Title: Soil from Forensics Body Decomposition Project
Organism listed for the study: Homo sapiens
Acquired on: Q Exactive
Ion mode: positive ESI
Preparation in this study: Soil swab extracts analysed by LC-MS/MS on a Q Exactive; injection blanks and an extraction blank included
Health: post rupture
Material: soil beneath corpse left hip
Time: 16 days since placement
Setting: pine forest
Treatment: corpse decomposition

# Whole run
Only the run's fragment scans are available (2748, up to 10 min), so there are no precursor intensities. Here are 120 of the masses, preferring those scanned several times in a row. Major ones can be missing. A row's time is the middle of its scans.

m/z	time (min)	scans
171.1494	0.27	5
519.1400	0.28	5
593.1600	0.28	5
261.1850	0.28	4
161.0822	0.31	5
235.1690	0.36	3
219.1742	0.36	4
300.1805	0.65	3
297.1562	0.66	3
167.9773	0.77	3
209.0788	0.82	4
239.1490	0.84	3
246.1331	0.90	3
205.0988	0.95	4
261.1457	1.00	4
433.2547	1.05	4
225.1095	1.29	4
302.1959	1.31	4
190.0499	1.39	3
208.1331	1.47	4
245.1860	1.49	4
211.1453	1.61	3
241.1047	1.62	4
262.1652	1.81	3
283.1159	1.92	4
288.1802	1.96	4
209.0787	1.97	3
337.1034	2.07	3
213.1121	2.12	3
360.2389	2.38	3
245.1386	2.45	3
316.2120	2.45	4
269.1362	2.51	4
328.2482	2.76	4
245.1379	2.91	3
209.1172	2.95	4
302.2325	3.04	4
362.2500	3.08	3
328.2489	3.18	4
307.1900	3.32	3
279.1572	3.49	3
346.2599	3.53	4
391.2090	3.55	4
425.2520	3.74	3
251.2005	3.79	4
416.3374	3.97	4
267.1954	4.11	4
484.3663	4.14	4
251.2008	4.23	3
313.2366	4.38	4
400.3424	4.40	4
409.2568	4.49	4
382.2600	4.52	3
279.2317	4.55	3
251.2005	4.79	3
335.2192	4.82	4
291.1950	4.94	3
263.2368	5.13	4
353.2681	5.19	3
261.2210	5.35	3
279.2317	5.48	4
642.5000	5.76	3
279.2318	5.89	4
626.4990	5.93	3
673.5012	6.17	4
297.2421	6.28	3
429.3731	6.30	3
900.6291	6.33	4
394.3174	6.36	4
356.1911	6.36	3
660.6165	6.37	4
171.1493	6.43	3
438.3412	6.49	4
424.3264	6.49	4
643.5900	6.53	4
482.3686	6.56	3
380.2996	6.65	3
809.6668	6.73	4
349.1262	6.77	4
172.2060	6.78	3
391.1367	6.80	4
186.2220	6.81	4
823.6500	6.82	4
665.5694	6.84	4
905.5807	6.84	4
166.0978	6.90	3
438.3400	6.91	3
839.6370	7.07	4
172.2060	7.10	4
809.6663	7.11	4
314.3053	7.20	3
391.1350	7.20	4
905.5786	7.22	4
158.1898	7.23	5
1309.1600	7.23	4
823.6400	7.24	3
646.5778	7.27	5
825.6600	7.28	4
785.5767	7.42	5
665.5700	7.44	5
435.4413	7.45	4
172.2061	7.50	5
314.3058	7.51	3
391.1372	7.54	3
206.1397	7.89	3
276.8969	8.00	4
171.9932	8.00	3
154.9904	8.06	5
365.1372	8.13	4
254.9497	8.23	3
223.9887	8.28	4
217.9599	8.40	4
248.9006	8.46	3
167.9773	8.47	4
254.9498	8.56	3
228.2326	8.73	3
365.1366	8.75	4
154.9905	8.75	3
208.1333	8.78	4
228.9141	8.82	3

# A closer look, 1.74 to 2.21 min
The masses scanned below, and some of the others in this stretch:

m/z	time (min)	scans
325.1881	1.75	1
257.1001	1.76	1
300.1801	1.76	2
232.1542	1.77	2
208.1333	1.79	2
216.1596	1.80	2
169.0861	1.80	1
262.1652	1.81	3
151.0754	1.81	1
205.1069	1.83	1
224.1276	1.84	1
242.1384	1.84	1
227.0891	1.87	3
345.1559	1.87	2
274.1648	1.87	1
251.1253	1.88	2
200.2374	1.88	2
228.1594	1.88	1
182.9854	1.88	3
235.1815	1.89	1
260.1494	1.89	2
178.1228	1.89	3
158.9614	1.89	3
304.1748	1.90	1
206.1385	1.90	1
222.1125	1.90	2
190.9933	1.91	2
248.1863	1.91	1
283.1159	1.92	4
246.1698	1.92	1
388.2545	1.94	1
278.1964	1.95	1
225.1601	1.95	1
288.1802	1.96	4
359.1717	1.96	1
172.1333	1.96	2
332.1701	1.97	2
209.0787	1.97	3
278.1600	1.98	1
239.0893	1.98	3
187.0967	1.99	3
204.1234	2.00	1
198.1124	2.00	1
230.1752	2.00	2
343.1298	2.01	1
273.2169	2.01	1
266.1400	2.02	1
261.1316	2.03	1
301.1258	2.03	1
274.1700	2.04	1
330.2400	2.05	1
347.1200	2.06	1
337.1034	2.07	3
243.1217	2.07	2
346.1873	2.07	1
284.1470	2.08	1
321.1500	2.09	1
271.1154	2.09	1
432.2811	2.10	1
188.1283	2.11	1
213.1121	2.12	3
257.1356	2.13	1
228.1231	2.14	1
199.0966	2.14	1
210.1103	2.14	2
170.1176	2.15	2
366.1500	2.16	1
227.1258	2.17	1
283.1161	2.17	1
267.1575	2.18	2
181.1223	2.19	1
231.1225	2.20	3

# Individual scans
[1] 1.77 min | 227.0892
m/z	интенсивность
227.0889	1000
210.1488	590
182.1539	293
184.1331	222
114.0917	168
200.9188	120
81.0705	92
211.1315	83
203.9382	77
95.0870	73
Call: Low-mass fragments fit 81.0705 C6H9+. No confident formula. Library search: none.

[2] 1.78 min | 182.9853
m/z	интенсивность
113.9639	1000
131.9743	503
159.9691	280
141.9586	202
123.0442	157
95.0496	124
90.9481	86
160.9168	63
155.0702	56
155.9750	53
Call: Reads as iron adduct ion (FeC5H7N2O2+). This scan alone may not settle the call. Estimated probability 0.76.

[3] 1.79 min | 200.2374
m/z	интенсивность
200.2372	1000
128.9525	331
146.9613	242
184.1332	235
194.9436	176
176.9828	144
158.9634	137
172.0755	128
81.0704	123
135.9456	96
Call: Ion formula probably C13H30N+.

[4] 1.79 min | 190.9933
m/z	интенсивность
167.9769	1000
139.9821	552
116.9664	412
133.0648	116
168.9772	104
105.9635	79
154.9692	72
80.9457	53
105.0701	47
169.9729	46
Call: Reads as inorganic or metal-containing ion. Estimated probability 0.80.

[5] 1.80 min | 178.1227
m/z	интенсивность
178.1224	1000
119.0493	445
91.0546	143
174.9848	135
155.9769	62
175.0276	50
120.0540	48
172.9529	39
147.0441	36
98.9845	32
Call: Composition C11H16NO+; not identified further. Estimated probability 1.00.
Fragment ions:
178.1224: precursor
119.0493: C8H7O+ (C3H9N lost)
91.0546: C7H7+ (C4H9NO lost)

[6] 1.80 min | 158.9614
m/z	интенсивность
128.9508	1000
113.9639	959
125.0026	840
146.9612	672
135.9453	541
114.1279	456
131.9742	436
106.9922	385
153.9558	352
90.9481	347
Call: Reads as salt cluster ion. Estimated probability 0.80.

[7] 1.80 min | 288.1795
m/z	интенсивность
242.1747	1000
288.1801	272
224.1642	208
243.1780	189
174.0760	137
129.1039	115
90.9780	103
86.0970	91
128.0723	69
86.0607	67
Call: Likely formula C14H25NO5 ([M+H]+, ion C14H26NO5+). This scan alone may not settle the call. Estimated probability 0.71.
Fragment ions:
288.1801: precursor
242.1747: C13H24NO3+ (CH2O2 lost)
224.1642: C13H22NO2+ (CH2O2 + H2O lost)
174.0760: C7H12NO4+ (C7H14O lost)
86.0970: C5H12N+
86.0607: C4H8NO+
Candidates for C14H25NO5 [M+H]+, with the chance of each:
2-(3-methyloctanoylamino)pentanedioic acid, CCCCCC(C)CC(=O)NC(CCC(=O)O)C(=O)O: 23%
Glu-C9:0, CCCCCCCCC(=O)NC(CCC(=O)O)C(=O)O (in silico): 7%
not listed: 70%

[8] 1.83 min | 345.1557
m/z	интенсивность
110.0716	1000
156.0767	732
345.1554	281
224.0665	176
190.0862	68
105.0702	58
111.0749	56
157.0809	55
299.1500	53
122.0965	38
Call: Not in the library, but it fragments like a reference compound (O=C(CCc1ccccc1)NC(Cc1cnc[nH]1)C(=O)O) offset by +57.0215 = +C2H3NO. So [M+H]+ of C17H20N4O4. The formula is firmer than the structure.
Fragment ions:
345.1554: precursor
299.1500: C16H19N4O2+ (CH2O2 lost)
156.0767: C6H10N3O2+ (C11H11NO2 lost)
110.0716: C5H8N3+
105.0702: C8H9+

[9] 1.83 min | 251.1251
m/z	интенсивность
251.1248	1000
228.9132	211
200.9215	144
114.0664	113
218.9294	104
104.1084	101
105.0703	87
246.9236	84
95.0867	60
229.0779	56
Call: Ion formula probably C12H20NaO4+. This scan alone may not settle the call.

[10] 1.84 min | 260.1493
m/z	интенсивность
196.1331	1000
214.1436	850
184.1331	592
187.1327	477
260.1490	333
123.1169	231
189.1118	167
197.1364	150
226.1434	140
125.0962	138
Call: Ion formula probably C12H22NO5+. This scan alone may not settle the call. Estimated probability 0.85.
Fragment ions:
260.1490: precursor
214.1436: C11H20NO3+ (CH2O2 lost)
196.1331: C11H18NO2+ (CH2O2 + H2O lost)
189.1118: C9H17O4+ (C3H5NO lost)
187.1327: C10H19O3+ (C2H3NO2 lost)
184.1331: C10H18NO2+ (C2H4O3 lost)
125.0962: C8H13O+ (C4H9NO4 lost)
123.1169: C9H15+ (C3H7NO5 lost)

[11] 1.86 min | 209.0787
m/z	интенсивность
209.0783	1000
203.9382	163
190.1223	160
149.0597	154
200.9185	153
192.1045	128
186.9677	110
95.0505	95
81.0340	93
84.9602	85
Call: Ion formula probably C9H14NaO4+. This scan alone may not settle the call.

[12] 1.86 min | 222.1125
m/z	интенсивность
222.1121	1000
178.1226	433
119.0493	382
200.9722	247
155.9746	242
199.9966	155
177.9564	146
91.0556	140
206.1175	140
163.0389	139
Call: Composition C12H16NO3+; not identified further.

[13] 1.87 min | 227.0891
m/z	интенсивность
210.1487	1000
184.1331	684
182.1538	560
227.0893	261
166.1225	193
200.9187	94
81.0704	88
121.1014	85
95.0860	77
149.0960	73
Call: Ion formula probably C9H16NaO5+. Another ion of the same compound would help confirm this. Much of the strong signal is not assigned to this ion.

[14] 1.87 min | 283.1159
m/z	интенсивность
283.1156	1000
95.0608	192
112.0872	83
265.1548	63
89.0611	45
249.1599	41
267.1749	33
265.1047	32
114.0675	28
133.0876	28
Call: Neutral losses: H2O to 265.1047. Low-mass fragments fit 112.0872 C5H10N3+, 95.0608 C5H7N2+. No confident formula. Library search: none.

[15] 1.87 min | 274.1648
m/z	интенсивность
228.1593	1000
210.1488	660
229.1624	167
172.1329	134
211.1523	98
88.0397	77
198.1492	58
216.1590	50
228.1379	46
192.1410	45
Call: Likely formula C13H23NO5 ([M+H]+, ion C13H24NO5+). Estimated probability 0.88.
Fragment ions:
228.1593: C12H22NO3+ (CH2O2 lost)
216.1590: C11H22NO3+ (C2H2O2 lost)
210.1488: C12H20NO2+ (CH2O2 + H2O lost)
198.1492: C11H20NO2+ (C2H4O3 lost)
172.1329: C9H18NO2+ (C4H6O3 lost)
88.0397: C3H6NO2+ (C10H18O3 lost)

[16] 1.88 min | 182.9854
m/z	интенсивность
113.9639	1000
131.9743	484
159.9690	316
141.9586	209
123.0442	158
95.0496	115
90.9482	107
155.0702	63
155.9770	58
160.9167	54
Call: Reads as iron adduct ion (FeC5H7N2O2+). This scan alone may not settle the call. Estimated probability 0.76.

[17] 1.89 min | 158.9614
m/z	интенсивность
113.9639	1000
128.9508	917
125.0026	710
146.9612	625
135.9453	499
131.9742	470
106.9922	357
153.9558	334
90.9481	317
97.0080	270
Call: Reads as salt cluster ion. Estimated probability 0.80.

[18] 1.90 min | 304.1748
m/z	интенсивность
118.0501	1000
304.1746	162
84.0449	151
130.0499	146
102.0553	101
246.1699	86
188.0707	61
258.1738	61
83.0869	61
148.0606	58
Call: Likely formula C14H25NO6 ([M+H]+, ion C14H26NO6+). Estimated probability 0.84.
Fragment ions:
304.1746: precursor
246.1699: C12H24NO4+ (C2H2O2 lost)
188.0707: C11H10NO2+
148.0606: C5H10NO4+ (C9H16O2 lost)
130.0499: C5H8NO3+ (C9H18O3 lost)
118.0501: C4H8NO3+ (C10H18O3 lost)
102.0553: C4H8NO2+
84.0449: C4H6NO+

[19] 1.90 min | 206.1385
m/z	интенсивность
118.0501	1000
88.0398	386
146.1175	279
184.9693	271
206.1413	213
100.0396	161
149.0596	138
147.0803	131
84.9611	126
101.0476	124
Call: Ion formula probably C9H20NO4+. The call may need more than this one scan. Estimated probability 0.83.
Fragment ions:
206.1413: precursor
146.1175: C7H16NO2+ (C2H4O2 lost)
118.0501: C4H8NO3+ (C5H12O lost)
100.0396: C4H6NO2+
88.0398: C3H6NO2+ (C6H14O2 lost)

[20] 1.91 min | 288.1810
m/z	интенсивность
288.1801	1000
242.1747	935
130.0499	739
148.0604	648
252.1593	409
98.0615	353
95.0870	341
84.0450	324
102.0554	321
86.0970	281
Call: Likely formula C14H25NO5 ([M+H]+, ion C14H26NO5+). Estimated probability 0.81.
Fragment ions:
288.1801: precursor
252.1593: C14H22NO3+ (2 H2O lost)
242.1747: C13H24NO3+ (CH2O2 lost)
148.0604: C5H10NO4+ (C9H16O lost)
130.0499: C5H8NO3+ (C9H18O2 lost)
102.0554: C4H8NO2+ (C10H18O3 lost)
86.0970: C5H12N+
84.0450: C4H6NO+
Candidates for C14H25NO5 [M+H]+, with the chance of each:
2-(3-methyloctanoylamino)pentanedioic acid, CCCCCC(C)CC(=O)NC(CCC(=O)O)C(=O)O: 28%
Glu-C9:0, CCCCCCCCC(=O)NC(CCC(=O)O)C(=O)O (in silico): 9%
not listed: 63%

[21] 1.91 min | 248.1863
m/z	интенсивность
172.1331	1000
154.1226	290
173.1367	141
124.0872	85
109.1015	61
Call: Ion formula probably C12H26NO4+. Another ion of the same compound would help confirm this. Estimated probability 0.65.
Fragment ions:
172.1331: C9H18NO2+ (C3H8O2 lost)
154.1226: C9H16NO+
109.1015: C8H13+

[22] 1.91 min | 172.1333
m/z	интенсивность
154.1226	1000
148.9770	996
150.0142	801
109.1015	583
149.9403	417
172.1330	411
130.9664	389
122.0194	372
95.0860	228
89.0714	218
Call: [M+H]+ of C9H17NO2; probably gabapentin, NCC1(CC(=O)O)CCCCC1 or a near isomer. Much of the strong signal is not assigned to this ion.

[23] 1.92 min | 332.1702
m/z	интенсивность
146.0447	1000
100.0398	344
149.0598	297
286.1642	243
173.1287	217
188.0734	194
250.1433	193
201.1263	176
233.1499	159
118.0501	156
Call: Likely formula C15H25NO7 ([M+H]+, ion C15H26NO7+). Estimated probability 0.76.
Fragment ions:
286.1642: C14H24NO5+ (CH2O2 lost)
250.1433: C14H20NO3+
149.0598: C9H9O2+
146.0447: C5H8NO4+ (C10H18O3 lost)
118.0501: C4H8NO3+
100.0398: C4H6NO2+

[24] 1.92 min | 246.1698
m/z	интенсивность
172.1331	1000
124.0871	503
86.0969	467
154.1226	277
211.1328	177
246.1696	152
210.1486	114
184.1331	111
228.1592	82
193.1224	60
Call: Composition C12H24NO4+; not identified further. Estimated probability 0.99.
Fragment ions:
246.1696: precursor
228.1592: C12H22NO3+ (H2O lost)
211.1328: C12H19O3+ (H2O + NH3 lost)
210.1486: C12H20NO2+ (2 H2O lost)
193.1224: C12H17O2+ (2 H2O + NH3 lost)
184.1331: C10H18NO2+ (C2H6O2 lost)
172.1331: C9H18NO2+ (C3H6O2 lost)
154.1226: C9H16NO+ (C3H8O3 lost)
86.0969: C5H12N+ (C7H12O4 lost)

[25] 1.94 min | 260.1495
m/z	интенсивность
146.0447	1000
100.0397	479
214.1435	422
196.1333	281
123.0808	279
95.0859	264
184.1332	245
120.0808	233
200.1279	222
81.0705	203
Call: Ion formula probably C12H22NO5+. Estimated probability 0.89.
Fragment ions:
214.1435: C11H20NO3+ (CH2O2 lost)
200.1279: C10H18NO3+ (C2H4O2 lost)
196.1333: C11H18NO2+ (CH2O2 + H2O lost)
184.1332: C10H18NO2+ (C2H4O3 lost)
146.0447: C5H8NO4+ (C7H14O lost)
123.0808: C8H11O+ (C4H11NO4 lost)
120.0808: C8H10N+
100.0397: C4H6NO2+ (C8H16O3 lost)
95.0859: C7H11+ (C5H11NO5 lost)
81.0705: C6H9+ (C6H13NO5 lost)

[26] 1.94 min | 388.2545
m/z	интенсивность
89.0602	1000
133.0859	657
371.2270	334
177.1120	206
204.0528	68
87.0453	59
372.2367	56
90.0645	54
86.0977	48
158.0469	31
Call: [M+NH4]+ of C16H34O9, probably Octaethylene glycol, OCCOCCOCCOCCOCCOCCOCCOCCO. Estimated probability 0.89.
Fragment ions:
371.2270: C16H35O9+ (NH3 lost)
177.1120: C8H17O4+
89.0602: C4H9O2+
Candidates for C16H34O9 [M+NH4]+, with the chance of each:
Octaethylene glycol, OCCOCCOCCOCCOCCOCCOCCOCCO: 89%
not listed: 11%

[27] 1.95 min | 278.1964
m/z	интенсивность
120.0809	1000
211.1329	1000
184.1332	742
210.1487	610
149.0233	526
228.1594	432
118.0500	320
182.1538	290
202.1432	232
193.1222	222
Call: Ion formula probably C13H28NO5+. Estimated probability 0.53.
Fragment ions:
228.1594: C12H22NO3+
211.1329: C12H19O3+
210.1487: C12H20NO2+
202.1432: C10H20NO3+ (C3H8O2 lost)
193.1222: C12H17O2+
184.1332: C10H18NO2+
182.1538: C11H20NO+
120.0809: C8H10N+
118.0500: C4H8NO3+ (C9H20O2 lost)

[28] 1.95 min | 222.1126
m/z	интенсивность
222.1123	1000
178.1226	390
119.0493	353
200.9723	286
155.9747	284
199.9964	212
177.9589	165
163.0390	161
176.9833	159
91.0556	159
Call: Composition C12H16NO3+; not identified further.

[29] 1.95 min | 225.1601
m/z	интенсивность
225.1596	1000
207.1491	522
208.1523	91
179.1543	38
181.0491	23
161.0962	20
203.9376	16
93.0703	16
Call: Likely formula C12H20N2O2 ([M+H]+, ion C12H21N2O2+). Estimated probability 0.92.
Fragment ions:
225.1596: precursor
207.1491: C12H19N2O+ (H2O lost)
179.1543: C11H19N2+ (CH2O2 lost)
Candidates for C12H20N2O2 [M+H]+, with the chance of each:
8-(1-methylimidazol-2-yl)octanoic acid, Cn1ccnc1CCCCCCCC(=O)O: 15%
not listed: 85%

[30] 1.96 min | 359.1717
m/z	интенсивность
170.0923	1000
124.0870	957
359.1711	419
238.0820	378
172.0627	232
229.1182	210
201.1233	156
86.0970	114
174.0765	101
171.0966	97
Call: Likely formula C18H22N4O4 ([M+H]+, ion C18H23N4O4+). Estimated probability 0.94. Likely class: Carboxylic acids and derivatives.
Fragment ions:
359.1711: precursor
238.0820: C10H12N3O4+ (C8H11N lost)
229.1182: C10H17N2O4+ (C8H6N2 lost)
201.1233: C9H17N2O3+ (C9H6N2O lost)
174.0765: C7H12NO4+ (C11H11N3 lost)
172.0627: C10H8N2O+•
170.0923: C7H12N3O2+ (C11H11NO2 lost)
124.0870: C6H10N3+
86.0970: C5H12N+

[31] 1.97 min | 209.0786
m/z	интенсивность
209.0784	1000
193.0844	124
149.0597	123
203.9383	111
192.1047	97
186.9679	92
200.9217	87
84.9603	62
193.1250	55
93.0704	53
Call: Ion formula probably C9H14NaO4+.

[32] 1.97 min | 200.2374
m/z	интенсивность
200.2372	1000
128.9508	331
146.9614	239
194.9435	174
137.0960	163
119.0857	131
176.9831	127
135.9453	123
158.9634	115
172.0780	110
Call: Ion formula probably C13H30N+. Much of the strong signal is not assigned to this ion.

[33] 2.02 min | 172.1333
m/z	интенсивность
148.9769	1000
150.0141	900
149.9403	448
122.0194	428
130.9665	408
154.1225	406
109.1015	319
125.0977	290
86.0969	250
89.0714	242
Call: Composition C9H18NO2+; not identified further. Much of the strong signal is not assigned to this ion.

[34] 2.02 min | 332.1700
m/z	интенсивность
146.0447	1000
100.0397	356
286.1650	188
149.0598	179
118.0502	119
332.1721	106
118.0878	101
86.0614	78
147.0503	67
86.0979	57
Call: Likely formula C15H25NO7 ([M+H]+, ion C15H26NO7+). Estimated probability 0.75.
Fragment ions:
332.1721: precursor
286.1650: C14H24NO5+ (CH2O2 lost)
149.0598: C9H9O2+
146.0447: C5H8NO4+ (C10H18O3 lost)
118.0502: C4H8NO3+
100.0397: C4H6NO2+

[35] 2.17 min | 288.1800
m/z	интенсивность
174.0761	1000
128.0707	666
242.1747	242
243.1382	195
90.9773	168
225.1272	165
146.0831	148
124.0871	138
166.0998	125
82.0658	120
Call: Likely formula C14H25NO5 ([M+H]+, ion C14H26NO5+). Estimated probability 0.81.
Fragment ions:
242.1747: C13H24NO3+ (CH2O2 lost)
174.0761: C7H12NO4+ (C7H14O lost)
166.0998: C10H14O2+•
128.0707: C6H10NO2+ (C8H16O3 lost)
82.0658: C5H8N+

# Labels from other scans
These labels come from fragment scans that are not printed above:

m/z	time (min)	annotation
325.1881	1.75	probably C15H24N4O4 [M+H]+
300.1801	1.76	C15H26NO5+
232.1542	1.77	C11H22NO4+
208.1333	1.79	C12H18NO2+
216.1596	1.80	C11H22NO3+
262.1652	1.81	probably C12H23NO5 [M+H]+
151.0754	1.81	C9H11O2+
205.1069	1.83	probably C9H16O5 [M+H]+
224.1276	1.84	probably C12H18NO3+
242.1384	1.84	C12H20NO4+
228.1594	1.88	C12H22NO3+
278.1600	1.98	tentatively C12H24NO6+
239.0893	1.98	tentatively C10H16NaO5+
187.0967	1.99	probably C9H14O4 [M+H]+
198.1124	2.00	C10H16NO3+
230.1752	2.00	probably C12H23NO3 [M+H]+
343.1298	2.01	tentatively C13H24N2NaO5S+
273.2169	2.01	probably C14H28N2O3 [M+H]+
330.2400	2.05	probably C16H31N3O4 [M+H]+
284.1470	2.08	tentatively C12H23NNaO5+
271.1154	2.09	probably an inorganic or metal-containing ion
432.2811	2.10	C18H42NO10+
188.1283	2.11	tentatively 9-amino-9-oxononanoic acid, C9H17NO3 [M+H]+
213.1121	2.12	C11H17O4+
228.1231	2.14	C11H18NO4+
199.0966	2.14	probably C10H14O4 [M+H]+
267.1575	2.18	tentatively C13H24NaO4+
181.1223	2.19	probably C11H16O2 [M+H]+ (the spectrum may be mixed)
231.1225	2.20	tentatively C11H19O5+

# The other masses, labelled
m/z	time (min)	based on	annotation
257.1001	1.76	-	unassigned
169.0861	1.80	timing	probably [M+H-2H2O]+ of the molecule that gives 205.1069 (C9H16O5)
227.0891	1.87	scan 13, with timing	probably [M+Na]+ of the molecule that gives 205.1069 (C9H16O5)
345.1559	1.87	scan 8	probably C17H20N4O4 [M+H]+
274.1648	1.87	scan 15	probably C13H23NO5 [M+H]+
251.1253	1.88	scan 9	tentatively C12H20NaO4+
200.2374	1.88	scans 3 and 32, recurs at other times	tentatively C13H30N+ (perhaps background, or a peak's tail)
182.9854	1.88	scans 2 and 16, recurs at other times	probably an iron adduct ion (perhaps background, or a peak's tail)
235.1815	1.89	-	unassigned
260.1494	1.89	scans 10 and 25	tentatively C12H22NO5+
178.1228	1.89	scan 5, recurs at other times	C11H16NO+ (perhaps background, or a peak's tail)
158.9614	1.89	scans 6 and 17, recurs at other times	probably a salt cluster ion (perhaps background, or a peak's tail)
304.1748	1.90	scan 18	probably C14H25NO6 [M+H]+
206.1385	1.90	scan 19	tentatively C9H20NO4+
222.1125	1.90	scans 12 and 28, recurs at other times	probably C12H16NO3+ (perhaps background, or a peak's tail)
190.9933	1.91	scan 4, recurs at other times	probably an inorganic or metal-containing ion (perhaps background, or a peak's tail)
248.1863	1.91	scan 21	tentatively C12H26NO4+
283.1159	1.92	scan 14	unassigned
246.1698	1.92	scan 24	C12H24NO4+
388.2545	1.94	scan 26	likely Octaethylene glycol, C16H34O9 [M+NH4]+, usually a lab contaminant
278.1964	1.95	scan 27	tentatively C13H28NO5+
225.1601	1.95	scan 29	probably C12H20N2O2 [M+H]+
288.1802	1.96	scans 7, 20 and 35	probably C14H25NO5 [M+H]+
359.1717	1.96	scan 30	probably C18H22N4O4 [M+H]+
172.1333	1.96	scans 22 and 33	likely gabapentin or an isomer, C9H17NO2 [M+H]+ (the spectrum may be mixed)
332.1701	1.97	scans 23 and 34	probably C15H25NO7 [M+H]+
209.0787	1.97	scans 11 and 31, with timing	probably [M+Na]+ of the molecule that gives 187.0967 (C9H14O4)
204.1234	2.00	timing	probably [M+NH4]+ of the molecule that gives 187.0967 (C9H14O4)
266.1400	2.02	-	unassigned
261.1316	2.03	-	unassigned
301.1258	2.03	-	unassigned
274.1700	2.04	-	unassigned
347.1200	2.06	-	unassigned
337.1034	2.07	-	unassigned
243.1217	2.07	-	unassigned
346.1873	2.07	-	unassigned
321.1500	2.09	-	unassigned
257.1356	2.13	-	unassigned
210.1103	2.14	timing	probably [M+Na]+ of the molecule that gives 188.1283 (tentatively 9-amino-9-oxononanoic acid)
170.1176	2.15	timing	probably [M+H-H2O]+ of the molecule that gives 188.1283 (tentatively 9-amino-9-oxononanoic acid)
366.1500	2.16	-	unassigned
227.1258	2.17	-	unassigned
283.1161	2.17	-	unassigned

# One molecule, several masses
- At 1.83 min, 3 masses probably come from one molecule, C9H16O5: 205.1069 [M+H]+, 227.0891 [M+Na]+ and 169.0861 [M+H-2H2O]+.
- At 1.99 min, 3 masses probably come from one molecule, C9H14O4: 187.0967 [M+H]+, 209.0787 [M+Na]+ and 204.1234 [M+NH4]+.
- At 2.11 min, 3 masses probably come from one molecule, tentatively 9-amino-9-oxononanoic acid (C9H17NO3): 188.1283 [M+H]+, 210.1103 [M+Na]+ and 170.1176 [M+H-H2O]+.